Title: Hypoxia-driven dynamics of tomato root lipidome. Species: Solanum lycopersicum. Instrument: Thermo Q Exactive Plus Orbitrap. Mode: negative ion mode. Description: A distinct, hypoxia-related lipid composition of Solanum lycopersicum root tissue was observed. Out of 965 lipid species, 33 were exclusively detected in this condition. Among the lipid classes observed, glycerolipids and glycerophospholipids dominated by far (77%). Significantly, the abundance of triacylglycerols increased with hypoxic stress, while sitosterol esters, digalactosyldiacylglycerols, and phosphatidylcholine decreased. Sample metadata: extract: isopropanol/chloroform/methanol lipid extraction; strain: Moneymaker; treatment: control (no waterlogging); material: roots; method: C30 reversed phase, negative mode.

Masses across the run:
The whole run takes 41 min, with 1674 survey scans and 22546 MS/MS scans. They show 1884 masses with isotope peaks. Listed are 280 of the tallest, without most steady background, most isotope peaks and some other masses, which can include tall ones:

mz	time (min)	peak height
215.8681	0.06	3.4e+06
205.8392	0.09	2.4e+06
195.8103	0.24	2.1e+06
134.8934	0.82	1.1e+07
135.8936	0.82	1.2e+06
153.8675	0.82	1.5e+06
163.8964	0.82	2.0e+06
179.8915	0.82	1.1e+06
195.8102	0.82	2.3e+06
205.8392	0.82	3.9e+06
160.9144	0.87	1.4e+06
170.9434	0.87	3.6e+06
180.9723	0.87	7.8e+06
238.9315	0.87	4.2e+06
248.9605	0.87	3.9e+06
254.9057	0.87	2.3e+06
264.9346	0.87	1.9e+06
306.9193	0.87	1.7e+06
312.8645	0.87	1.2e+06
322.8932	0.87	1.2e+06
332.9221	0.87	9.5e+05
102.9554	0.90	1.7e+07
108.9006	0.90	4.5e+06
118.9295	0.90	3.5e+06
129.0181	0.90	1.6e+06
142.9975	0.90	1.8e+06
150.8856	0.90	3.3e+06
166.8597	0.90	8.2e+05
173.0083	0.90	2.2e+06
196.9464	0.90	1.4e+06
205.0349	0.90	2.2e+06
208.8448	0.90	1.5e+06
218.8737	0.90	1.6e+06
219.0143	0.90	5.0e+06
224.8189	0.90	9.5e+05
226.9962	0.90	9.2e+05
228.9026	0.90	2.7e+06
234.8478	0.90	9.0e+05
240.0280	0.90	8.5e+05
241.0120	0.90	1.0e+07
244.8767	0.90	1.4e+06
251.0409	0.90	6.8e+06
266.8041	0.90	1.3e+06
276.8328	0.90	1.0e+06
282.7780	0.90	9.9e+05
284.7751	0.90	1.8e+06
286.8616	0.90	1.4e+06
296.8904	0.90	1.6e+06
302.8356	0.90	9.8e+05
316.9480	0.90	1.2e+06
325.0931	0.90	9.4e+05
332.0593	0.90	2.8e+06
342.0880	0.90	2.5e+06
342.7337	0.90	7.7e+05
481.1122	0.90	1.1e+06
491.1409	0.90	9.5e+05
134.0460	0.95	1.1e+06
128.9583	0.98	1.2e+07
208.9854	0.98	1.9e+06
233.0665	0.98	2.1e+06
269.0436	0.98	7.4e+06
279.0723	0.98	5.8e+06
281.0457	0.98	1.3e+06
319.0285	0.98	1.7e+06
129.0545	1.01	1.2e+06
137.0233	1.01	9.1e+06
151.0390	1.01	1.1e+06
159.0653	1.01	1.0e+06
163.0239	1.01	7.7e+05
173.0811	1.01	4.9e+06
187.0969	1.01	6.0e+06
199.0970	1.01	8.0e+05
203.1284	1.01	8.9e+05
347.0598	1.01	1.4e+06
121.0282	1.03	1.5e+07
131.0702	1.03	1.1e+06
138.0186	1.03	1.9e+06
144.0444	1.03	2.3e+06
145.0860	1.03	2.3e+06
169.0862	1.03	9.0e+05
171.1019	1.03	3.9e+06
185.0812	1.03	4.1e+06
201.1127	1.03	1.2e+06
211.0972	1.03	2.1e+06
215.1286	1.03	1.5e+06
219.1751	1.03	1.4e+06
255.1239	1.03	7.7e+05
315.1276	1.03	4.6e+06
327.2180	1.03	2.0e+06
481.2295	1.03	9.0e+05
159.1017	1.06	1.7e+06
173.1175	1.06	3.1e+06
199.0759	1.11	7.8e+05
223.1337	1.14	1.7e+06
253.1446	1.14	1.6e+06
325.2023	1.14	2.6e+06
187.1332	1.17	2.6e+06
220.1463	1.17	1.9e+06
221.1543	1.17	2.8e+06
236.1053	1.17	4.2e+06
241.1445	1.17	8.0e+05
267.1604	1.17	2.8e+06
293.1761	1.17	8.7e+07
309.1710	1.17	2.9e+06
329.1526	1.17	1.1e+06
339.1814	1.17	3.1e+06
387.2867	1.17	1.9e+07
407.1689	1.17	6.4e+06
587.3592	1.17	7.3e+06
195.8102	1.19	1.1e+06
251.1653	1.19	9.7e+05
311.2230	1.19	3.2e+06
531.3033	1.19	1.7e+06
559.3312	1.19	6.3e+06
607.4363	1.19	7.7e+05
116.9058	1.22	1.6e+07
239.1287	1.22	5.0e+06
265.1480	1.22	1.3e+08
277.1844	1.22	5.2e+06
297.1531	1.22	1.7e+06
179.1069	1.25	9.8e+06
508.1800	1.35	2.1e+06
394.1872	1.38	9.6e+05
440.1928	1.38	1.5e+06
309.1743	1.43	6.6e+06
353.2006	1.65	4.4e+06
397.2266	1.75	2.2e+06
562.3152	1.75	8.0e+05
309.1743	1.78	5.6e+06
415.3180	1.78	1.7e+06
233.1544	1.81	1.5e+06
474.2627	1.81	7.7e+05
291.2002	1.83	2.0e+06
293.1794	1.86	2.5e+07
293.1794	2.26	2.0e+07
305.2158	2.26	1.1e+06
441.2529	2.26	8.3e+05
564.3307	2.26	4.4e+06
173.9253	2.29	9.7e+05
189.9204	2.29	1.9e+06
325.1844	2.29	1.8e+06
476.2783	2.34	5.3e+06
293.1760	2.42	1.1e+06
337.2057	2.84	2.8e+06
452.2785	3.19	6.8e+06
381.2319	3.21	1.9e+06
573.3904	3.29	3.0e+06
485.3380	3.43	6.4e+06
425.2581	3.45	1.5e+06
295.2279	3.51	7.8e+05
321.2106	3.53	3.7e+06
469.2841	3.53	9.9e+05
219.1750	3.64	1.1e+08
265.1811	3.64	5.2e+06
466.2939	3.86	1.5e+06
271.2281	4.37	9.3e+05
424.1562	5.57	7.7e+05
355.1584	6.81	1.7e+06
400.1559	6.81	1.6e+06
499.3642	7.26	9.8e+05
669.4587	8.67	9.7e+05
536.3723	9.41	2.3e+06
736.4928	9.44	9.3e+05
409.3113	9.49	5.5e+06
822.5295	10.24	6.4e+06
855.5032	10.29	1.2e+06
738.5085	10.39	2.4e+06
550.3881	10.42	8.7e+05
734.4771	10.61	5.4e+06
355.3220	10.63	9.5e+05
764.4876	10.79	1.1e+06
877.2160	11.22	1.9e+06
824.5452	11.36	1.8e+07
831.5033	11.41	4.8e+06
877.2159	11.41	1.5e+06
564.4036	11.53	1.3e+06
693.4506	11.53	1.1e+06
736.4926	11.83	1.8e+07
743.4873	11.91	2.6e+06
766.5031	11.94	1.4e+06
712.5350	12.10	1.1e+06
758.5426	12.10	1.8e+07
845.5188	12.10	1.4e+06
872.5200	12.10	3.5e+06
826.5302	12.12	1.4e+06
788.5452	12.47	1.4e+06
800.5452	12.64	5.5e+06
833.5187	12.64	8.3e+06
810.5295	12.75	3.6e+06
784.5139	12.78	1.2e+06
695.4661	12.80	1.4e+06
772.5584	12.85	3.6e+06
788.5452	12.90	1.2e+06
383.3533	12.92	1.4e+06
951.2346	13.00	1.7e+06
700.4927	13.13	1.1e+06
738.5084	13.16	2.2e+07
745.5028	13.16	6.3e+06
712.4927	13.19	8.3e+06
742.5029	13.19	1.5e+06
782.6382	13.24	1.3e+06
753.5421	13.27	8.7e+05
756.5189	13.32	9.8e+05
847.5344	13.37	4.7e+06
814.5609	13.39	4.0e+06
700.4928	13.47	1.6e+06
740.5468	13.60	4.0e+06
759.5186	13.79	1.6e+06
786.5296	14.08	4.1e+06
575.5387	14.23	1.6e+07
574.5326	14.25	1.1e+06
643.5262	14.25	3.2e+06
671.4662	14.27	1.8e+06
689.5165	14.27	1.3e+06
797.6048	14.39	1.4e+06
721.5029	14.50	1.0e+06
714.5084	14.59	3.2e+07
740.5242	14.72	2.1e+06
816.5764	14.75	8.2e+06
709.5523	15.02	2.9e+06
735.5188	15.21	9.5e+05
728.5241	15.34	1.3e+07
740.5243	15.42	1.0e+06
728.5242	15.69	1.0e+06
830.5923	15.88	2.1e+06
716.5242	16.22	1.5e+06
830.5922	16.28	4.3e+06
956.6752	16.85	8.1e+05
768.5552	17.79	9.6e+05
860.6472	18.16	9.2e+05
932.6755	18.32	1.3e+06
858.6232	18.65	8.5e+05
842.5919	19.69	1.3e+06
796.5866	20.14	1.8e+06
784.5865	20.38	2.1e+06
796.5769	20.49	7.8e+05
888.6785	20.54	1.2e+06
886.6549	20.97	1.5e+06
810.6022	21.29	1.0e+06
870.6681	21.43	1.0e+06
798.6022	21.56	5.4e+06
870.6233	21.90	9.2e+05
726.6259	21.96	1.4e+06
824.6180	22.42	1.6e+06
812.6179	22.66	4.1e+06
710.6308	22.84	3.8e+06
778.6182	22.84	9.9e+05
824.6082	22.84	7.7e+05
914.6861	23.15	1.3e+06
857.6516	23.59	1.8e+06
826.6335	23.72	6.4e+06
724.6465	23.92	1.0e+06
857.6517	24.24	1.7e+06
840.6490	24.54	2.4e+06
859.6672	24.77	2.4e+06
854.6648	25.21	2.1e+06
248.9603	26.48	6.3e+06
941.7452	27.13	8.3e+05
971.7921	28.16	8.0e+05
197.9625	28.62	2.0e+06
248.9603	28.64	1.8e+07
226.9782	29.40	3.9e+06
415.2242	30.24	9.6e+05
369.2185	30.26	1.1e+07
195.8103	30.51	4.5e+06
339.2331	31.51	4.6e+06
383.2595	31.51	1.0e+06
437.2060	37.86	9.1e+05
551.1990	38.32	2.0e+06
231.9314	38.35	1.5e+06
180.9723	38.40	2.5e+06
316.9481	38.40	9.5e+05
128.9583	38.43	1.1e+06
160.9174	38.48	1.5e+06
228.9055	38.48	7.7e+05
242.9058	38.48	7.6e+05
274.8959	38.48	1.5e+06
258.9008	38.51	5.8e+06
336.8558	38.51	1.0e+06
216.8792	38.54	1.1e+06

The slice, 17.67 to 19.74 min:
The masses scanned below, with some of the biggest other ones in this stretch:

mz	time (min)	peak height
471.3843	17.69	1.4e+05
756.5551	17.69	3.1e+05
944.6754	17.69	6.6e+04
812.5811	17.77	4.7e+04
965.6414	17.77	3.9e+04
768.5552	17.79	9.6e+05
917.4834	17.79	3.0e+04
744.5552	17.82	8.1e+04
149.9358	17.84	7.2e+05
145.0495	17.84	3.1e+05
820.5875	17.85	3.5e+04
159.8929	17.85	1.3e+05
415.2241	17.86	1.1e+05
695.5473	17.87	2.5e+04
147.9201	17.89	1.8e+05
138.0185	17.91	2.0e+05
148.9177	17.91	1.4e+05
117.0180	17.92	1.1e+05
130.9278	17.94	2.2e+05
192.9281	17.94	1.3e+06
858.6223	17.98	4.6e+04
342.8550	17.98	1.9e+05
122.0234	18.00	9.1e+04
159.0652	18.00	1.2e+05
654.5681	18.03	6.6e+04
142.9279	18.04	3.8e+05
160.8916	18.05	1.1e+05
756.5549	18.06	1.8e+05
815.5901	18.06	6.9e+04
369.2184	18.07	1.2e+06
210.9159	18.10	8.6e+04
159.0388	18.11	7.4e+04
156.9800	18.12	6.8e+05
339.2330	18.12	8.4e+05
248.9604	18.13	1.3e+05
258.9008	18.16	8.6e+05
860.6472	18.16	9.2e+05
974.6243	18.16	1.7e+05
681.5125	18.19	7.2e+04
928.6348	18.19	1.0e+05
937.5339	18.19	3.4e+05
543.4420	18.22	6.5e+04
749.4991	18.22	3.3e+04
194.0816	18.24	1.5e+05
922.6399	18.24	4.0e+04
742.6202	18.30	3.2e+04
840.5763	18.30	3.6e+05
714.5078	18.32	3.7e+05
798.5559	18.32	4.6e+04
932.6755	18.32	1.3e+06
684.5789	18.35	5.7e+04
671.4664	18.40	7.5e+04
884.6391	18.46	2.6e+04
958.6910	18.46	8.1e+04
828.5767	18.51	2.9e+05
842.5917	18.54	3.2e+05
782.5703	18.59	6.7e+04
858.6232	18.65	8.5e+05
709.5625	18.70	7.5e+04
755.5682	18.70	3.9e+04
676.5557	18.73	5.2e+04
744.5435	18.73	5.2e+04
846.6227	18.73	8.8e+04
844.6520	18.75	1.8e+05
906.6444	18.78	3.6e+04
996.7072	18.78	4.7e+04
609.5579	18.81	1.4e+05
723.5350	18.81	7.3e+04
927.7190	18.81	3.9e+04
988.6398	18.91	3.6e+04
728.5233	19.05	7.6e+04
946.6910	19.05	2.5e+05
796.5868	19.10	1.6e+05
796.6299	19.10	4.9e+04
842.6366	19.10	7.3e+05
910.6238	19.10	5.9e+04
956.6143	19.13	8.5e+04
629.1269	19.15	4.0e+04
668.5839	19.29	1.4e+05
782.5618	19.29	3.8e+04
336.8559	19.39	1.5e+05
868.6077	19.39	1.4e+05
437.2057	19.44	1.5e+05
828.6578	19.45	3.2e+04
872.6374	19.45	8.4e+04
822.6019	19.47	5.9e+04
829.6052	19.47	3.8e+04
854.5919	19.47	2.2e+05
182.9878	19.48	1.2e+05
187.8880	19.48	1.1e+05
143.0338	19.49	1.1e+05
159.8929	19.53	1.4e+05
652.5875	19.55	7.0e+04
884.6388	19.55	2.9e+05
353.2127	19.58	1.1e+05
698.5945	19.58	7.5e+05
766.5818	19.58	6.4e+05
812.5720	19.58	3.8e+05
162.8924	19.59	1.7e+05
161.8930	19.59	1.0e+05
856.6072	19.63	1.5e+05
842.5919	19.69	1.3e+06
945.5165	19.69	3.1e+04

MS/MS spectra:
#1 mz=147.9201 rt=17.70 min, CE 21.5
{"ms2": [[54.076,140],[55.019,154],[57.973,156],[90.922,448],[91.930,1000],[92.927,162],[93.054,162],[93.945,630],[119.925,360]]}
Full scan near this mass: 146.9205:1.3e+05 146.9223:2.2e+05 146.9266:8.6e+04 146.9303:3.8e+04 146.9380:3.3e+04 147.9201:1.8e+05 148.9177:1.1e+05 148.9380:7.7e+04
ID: Likely inorganic or metal-containing ion. Confidence 0.80.

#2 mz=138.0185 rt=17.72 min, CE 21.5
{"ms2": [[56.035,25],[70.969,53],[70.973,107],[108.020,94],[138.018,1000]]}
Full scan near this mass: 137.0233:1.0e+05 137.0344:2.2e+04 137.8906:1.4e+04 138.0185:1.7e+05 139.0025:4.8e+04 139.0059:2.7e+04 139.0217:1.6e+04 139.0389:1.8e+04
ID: Likely inorganic or metal-containing ion. This scan alone may not settle the call. Confidence 0.78.

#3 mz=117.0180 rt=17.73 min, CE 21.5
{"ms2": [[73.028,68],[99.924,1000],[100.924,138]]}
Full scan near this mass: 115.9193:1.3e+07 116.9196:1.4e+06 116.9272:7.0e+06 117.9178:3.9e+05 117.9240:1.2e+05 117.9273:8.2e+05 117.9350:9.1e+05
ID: Likely inorganic or metal-containing ion. Confidence 0.80. The spectrum may be mixed.

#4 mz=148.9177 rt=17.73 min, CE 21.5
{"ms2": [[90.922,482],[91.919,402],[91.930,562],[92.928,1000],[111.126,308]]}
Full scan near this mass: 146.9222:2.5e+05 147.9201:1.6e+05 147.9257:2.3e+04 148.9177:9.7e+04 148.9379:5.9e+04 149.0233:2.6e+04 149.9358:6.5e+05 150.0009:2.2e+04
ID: Likely inorganic or metal-containing ion. Confidence 0.65.

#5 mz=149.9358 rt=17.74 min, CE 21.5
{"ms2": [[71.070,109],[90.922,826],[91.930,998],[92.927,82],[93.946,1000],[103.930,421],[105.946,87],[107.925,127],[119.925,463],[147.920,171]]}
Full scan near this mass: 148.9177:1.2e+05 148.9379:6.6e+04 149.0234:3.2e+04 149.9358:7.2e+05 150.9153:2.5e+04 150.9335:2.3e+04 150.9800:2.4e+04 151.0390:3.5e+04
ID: Likely inorganic or metal-containing ion. Confidence 0.80.

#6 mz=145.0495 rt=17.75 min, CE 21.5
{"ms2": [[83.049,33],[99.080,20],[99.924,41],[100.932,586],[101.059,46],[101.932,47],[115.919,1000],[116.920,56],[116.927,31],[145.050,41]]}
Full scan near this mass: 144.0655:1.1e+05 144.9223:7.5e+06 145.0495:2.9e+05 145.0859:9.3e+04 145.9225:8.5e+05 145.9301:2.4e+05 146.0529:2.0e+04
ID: Likely inorganic or metal-containing ion. Confidence 0.80. The spectrum may be mixed.

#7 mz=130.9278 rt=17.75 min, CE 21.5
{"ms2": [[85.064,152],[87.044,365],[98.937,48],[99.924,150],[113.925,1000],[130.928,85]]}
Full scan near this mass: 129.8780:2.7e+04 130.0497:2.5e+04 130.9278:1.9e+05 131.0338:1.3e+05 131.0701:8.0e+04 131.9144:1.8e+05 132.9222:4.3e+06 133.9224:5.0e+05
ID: Likely inorganic or metal-containing ion. Confidence 0.80. The spectrum may be mixed.

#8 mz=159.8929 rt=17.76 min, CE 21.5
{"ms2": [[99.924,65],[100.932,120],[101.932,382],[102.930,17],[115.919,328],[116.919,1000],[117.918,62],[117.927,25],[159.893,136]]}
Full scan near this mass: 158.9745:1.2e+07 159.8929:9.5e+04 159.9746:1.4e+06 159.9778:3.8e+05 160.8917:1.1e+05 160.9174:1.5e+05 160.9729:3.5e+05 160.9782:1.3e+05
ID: Likely inorganic or metal-containing ion. Confidence 0.80. The spectrum may be mixed.

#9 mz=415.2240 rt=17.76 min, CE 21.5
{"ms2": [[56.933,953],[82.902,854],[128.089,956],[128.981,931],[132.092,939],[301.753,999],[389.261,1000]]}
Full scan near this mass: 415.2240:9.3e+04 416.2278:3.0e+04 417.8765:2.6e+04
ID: Best ion formula, uncertain: C23H31N2O5-. Another ion of the same compound would help confirm this. Much of the strong signal is not assigned to this ion.

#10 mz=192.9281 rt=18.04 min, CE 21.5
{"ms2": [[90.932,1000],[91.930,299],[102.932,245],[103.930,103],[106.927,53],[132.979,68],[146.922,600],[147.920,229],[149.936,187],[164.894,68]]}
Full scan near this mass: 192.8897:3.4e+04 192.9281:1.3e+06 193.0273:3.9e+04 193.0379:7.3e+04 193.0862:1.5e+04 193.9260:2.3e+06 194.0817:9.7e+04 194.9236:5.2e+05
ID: Likely inorganic or metal-containing ion. Confidence 0.80.

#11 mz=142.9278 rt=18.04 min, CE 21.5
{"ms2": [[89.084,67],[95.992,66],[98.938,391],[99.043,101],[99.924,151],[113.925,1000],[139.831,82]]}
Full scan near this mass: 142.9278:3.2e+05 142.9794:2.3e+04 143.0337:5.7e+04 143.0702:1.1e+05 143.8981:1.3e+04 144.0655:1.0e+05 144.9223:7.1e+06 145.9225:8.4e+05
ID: Likely inorganic or metal-containing ion. Confidence 0.80.

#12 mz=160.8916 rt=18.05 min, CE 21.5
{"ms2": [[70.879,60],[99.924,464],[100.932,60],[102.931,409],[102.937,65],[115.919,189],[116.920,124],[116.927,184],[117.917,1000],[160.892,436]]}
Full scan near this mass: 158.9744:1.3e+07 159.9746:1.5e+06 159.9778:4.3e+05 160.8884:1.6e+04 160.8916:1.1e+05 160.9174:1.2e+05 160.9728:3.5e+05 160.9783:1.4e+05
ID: Likely inorganic or metal-containing ion. Confidence 0.80. The spectrum may be mixed.

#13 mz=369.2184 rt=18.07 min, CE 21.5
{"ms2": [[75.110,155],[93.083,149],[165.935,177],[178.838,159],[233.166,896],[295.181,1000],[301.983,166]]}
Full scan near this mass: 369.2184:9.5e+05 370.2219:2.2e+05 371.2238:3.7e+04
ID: Best ion formula, uncertain: C22H29N2O3-. This scan alone may not settle the call. Confidence 0.82.
Peaks:
233.166 C14H21N2O-
295.181 C19H23N2O- (C3H6O2 lost)

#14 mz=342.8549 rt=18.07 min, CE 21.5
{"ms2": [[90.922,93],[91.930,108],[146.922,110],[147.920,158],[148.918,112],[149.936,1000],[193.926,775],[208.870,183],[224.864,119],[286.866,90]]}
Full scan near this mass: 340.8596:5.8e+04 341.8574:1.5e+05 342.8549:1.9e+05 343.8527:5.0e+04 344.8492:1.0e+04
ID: Likely inorganic or metal-containing ion. Confidence 0.80.

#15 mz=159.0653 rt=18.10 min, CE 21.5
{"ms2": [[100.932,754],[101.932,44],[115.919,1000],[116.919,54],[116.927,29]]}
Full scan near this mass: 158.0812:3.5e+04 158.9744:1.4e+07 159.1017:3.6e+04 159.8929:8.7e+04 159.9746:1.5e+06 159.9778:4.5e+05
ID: Likely inorganic or metal-containing ion. Confidence 0.80. The spectrum may be mixed.

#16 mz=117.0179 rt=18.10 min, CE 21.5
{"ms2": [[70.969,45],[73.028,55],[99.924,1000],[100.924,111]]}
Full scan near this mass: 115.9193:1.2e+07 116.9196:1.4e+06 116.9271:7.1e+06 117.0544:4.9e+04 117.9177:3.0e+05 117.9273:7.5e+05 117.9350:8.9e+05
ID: Likely inorganic or metal-containing ion. Confidence 0.80. The spectrum may be mixed.

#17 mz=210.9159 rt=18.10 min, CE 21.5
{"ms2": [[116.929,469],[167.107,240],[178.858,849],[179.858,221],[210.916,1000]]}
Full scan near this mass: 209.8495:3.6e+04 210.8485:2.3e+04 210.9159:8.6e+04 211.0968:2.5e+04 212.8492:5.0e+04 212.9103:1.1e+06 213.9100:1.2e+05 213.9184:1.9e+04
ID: Likely inorganic or metal-containing ion. Confidence 0.80.

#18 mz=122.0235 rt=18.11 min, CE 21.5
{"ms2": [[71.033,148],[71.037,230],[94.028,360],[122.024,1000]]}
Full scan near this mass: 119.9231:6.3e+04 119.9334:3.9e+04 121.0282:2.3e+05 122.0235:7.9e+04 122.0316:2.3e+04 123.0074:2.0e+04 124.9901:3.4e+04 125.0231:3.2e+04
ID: Likely inorganic or metal-containing ion. This scan alone may not settle the call. Confidence 0.78.

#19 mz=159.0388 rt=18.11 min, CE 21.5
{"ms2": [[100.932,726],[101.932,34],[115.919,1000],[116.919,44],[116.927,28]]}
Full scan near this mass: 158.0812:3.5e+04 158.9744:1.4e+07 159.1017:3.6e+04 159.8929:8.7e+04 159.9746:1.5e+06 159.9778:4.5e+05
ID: Likely inorganic or metal-containing ion. Confidence 0.80. The spectrum may be mixed.

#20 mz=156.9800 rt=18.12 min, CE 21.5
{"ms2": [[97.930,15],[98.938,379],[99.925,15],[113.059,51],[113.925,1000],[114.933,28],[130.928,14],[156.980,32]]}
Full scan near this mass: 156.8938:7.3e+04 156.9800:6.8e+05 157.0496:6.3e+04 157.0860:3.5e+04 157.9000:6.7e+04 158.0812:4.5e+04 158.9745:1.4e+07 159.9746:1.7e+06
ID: Likely inorganic or metal-containing ion. Confidence 0.80.

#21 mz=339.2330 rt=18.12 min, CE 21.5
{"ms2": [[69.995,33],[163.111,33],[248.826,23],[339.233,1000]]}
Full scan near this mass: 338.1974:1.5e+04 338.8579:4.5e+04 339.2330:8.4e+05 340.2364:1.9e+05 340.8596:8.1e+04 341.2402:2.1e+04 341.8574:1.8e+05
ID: The ion is C23H31O2-.

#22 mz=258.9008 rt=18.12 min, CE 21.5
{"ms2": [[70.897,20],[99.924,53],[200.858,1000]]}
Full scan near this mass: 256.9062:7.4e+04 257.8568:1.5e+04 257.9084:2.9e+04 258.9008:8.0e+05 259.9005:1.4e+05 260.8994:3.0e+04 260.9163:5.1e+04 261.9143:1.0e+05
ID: Likely inorganic or metal-containing ion. This scan alone may not settle the call. Confidence 0.78.

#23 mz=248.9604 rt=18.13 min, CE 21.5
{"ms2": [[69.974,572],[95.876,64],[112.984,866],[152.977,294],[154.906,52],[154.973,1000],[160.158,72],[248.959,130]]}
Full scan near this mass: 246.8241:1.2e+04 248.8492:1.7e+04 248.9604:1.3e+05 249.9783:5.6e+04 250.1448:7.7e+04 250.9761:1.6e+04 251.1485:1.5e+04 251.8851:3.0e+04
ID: Likely inorganic or metal-containing ion. Confidence 0.80.

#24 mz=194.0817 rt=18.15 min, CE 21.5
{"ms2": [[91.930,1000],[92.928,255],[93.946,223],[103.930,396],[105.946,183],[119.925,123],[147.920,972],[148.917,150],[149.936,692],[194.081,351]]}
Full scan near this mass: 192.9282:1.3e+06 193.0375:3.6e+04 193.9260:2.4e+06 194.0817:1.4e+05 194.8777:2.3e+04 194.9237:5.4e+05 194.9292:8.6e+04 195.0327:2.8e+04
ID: Likely inorganic or metal-containing ion. Confidence 0.80. The spectrum may be mixed.

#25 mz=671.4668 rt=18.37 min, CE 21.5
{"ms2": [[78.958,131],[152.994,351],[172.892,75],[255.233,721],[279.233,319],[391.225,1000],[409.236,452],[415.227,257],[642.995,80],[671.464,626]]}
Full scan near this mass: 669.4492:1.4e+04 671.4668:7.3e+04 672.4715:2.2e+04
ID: The ion is C37H68O8P-. Confidence 1.00.
Peaks:
255.233 C16H31O2-
279.233 C18H31O2-
391.225 C19H36O6P-
409.236 C19H38O7P-
415.227 C21H36O6P-
671.464 C37H68O8P- precursor

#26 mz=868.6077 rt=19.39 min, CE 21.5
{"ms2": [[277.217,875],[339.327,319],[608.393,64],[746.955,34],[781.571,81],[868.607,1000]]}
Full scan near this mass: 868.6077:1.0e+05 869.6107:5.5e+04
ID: The ion is C48H87NO10P-. Confidence 0.99. Class: Glycerophospholipids.
Peaks:
277.217 C18H29O2-
339.327 C22H43O2-
608.393 C30H59NO9P-
868.607 C48H87NO10P- precursor

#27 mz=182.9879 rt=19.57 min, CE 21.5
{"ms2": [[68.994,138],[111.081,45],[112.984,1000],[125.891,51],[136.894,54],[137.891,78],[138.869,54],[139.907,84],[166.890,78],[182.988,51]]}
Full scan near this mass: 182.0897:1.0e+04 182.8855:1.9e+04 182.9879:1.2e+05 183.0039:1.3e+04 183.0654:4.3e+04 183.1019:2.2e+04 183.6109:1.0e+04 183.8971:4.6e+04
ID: Likely inorganic or metal-containing ion. This scan alone may not settle the call. Confidence 0.78.

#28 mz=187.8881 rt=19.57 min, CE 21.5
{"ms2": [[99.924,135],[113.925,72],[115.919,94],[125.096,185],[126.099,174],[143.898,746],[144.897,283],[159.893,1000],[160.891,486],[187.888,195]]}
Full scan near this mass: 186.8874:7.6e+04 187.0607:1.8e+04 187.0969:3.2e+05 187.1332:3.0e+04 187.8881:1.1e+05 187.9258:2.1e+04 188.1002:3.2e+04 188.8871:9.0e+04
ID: Likely inorganic or metal-containing ion. Confidence 0.80.

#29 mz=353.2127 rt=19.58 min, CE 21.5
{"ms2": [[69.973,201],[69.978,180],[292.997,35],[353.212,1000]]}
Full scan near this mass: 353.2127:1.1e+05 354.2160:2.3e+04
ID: Best ion formula, uncertain: C23H29O3-. This scan alone may not settle the call.

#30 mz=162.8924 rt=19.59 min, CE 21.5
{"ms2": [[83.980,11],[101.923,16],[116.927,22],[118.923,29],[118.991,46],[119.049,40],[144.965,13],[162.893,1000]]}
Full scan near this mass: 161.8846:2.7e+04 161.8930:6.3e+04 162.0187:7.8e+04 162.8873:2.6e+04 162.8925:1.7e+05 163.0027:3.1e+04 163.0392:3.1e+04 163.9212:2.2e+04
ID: Likely inorganic or metal-containing ion. This scan alone may not settle the call. Confidence 0.78.

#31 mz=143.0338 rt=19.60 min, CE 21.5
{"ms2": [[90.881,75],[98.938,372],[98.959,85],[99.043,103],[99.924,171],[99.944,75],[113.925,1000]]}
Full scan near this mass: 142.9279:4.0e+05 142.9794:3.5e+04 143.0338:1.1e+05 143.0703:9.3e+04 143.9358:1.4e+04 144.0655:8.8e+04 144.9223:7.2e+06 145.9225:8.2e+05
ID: Likely inorganic or metal-containing ion. Confidence 0.80. The spectrum may be mixed.

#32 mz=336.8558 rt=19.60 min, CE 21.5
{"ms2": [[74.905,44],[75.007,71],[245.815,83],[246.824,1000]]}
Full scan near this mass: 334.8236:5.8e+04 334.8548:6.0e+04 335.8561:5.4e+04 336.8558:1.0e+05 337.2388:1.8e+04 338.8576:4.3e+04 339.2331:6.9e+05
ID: Likely inorganic or metal-containing ion. Confidence 0.80.

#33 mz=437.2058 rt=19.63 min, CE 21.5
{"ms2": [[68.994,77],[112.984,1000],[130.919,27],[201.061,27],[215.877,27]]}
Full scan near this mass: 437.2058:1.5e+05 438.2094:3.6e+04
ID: Best ion formula, uncertain: C23H30N2NaO5-. Another ion of the same compound would help confirm this.

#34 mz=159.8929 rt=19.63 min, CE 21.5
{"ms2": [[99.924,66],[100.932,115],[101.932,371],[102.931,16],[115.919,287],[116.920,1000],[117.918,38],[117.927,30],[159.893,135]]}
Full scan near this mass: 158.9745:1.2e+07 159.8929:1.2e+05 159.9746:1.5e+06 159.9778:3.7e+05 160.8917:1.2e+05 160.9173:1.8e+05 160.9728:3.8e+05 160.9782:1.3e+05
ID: Likely inorganic or metal-containing ion. Confidence 0.80. The spectrum may be mixed.

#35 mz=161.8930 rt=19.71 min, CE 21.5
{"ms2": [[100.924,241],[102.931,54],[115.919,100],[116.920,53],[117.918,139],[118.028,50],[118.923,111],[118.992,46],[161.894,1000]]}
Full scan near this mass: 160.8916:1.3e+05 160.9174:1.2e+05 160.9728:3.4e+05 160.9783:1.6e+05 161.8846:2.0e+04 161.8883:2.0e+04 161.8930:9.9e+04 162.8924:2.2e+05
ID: Likely inorganic or metal-containing ion. Confidence 0.80. The spectrum may be mixed.

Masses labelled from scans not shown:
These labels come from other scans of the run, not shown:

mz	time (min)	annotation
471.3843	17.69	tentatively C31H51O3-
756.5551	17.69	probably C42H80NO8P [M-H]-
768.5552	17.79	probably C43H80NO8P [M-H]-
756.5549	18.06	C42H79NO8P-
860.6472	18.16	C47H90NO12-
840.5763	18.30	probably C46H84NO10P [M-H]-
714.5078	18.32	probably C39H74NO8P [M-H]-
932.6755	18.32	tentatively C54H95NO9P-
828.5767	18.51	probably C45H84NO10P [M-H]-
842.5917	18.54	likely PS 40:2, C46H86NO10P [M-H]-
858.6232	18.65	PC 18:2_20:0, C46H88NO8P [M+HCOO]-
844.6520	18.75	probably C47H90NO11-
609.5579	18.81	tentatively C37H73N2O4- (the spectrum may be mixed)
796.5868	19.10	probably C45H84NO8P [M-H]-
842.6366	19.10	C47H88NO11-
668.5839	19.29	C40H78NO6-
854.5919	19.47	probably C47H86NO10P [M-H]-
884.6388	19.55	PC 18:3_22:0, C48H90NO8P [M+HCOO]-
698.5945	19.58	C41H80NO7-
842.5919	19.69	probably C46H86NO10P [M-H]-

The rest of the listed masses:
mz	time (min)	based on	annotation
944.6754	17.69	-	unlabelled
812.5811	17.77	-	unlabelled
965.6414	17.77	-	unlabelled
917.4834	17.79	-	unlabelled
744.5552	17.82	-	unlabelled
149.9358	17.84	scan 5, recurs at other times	probably an inorganic or metal-containing ion (perhaps background, or a peak's tail)
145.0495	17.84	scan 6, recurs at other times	probably an inorganic or metal-containing ion (perhaps background, or a peak's tail)
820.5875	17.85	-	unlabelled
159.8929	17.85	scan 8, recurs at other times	probably an inorganic or metal-containing ion (perhaps background, or a peak's tail)
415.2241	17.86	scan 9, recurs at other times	tentatively C23H31N2O5- (the spectrum may be mixed) (perhaps background, or a peak's tail)
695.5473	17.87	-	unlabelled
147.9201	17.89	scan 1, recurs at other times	probably an inorganic or metal-containing ion (perhaps background, or a peak's tail)
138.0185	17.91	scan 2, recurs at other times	probably an inorganic or metal-containing ion (perhaps background, or a peak's tail)
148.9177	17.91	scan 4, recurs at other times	probably an inorganic or metal-containing ion (perhaps background, or a peak's tail)
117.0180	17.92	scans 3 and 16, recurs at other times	probably an inorganic or metal-containing ion (perhaps background, or a peak's tail)
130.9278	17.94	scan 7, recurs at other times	probably an inorganic or metal-containing ion (perhaps background, or a peak's tail)
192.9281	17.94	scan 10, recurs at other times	probably an inorganic or metal-containing ion (perhaps background, or a peak's tail)
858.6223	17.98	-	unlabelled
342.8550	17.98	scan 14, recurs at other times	probably an inorganic or metal-containing ion (perhaps background, or a peak's tail)
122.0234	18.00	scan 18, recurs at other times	probably an inorganic or metal-containing ion (perhaps background, or a peak's tail)
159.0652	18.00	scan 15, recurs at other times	probably an inorganic or metal-containing ion (perhaps background, or a peak's tail)
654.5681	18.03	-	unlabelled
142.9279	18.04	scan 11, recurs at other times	probably an inorganic or metal-containing ion (perhaps background, or a peak's tail)
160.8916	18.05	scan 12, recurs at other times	probably an inorganic or metal-containing ion (perhaps background, or a peak's tail)
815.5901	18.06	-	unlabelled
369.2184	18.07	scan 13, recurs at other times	tentatively C22H29N2O3- (perhaps background, or a peak's tail)
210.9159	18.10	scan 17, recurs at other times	probably an inorganic or metal-containing ion (perhaps background, or a peak's tail)
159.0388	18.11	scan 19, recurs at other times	probably an inorganic or metal-containing ion (perhaps background, or a peak's tail)
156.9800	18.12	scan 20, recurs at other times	probably an inorganic or metal-containing ion (perhaps background, or a peak's tail)
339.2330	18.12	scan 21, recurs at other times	probably C23H31O2- (perhaps background, or a peak's tail)
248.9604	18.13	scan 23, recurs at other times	probably an inorganic or metal-containing ion (perhaps background, or a peak's tail)
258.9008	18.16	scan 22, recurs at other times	probably an inorganic or metal-containing ion (perhaps background, or a peak's tail)
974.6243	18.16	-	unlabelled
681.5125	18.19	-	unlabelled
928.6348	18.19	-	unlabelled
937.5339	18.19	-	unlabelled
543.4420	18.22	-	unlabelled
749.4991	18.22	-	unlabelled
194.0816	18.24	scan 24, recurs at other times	probably an inorganic or metal-containing ion (perhaps background, or a peak's tail)
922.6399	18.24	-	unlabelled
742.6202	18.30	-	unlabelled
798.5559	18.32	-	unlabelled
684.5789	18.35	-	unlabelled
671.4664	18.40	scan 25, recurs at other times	C37H68O8P- (perhaps background, or a peak's tail)
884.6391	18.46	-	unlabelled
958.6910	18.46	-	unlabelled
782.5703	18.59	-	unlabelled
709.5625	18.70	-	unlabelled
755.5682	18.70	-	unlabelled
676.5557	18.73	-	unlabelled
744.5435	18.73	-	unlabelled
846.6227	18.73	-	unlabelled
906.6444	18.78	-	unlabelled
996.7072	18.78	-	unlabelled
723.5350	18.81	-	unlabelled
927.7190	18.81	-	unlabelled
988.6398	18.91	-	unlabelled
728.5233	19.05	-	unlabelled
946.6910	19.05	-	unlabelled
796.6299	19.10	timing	probably [M-H]- of the molecule that gives 842.6366 (C46H87NO9)
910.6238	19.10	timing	probably [M+HCOO+HCOONa]- of the molecule that gives 842.6366 (C46H87NO9)
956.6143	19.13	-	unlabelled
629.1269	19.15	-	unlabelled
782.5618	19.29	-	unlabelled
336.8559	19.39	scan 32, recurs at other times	probably an inorganic or metal-containing ion (perhaps background, or a peak's tail)
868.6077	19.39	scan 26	C48H87NO10P-
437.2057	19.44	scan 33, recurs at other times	tentatively C23H30N2NaO5- (perhaps background, or a peak's tail)
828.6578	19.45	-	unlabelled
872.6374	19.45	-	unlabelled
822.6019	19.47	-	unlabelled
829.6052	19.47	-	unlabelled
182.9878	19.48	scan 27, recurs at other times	probably an inorganic or metal-containing ion (perhaps background, or a peak's tail)
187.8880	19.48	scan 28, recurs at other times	probably an inorganic or metal-containing ion (perhaps background, or a peak's tail)
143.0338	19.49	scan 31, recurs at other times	probably an inorganic or metal-containing ion (perhaps background, or a peak's tail)
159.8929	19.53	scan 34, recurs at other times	probably an inorganic or metal-containing ion (perhaps background, or a peak's tail)
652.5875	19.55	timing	probably [M-H]- of the molecule that gives 698.5945 (C40H79NO5)
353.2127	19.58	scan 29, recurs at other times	tentatively C23H29O3- (perhaps background, or a peak's tail)
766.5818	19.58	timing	probably [M+HCOO+HCOONa]- of the molecule that gives 698.5945 (C40H79NO5)
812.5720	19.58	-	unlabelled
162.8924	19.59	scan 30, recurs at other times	probably an inorganic or metal-containing ion (perhaps background, or a peak's tail)
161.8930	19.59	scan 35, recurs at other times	probably an inorganic or metal-containing ion (perhaps background, or a peak's tail)
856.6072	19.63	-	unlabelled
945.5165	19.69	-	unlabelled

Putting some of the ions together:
- At 19.10 min, 3 masses probably come from one molecule, C46H87NO9: 842.6366 [M+HCOO]-, 796.6299 [M-H]- and 910.6238 [M+HCOO+HCOONa]-.
- At 19.58 min, 3 masses probably come from one molecule, C40H79NO5: 698.5945 [M+HCOO]-, 652.5875 [M-H]- and 766.5818 [M+HCOO+HCOONa]-.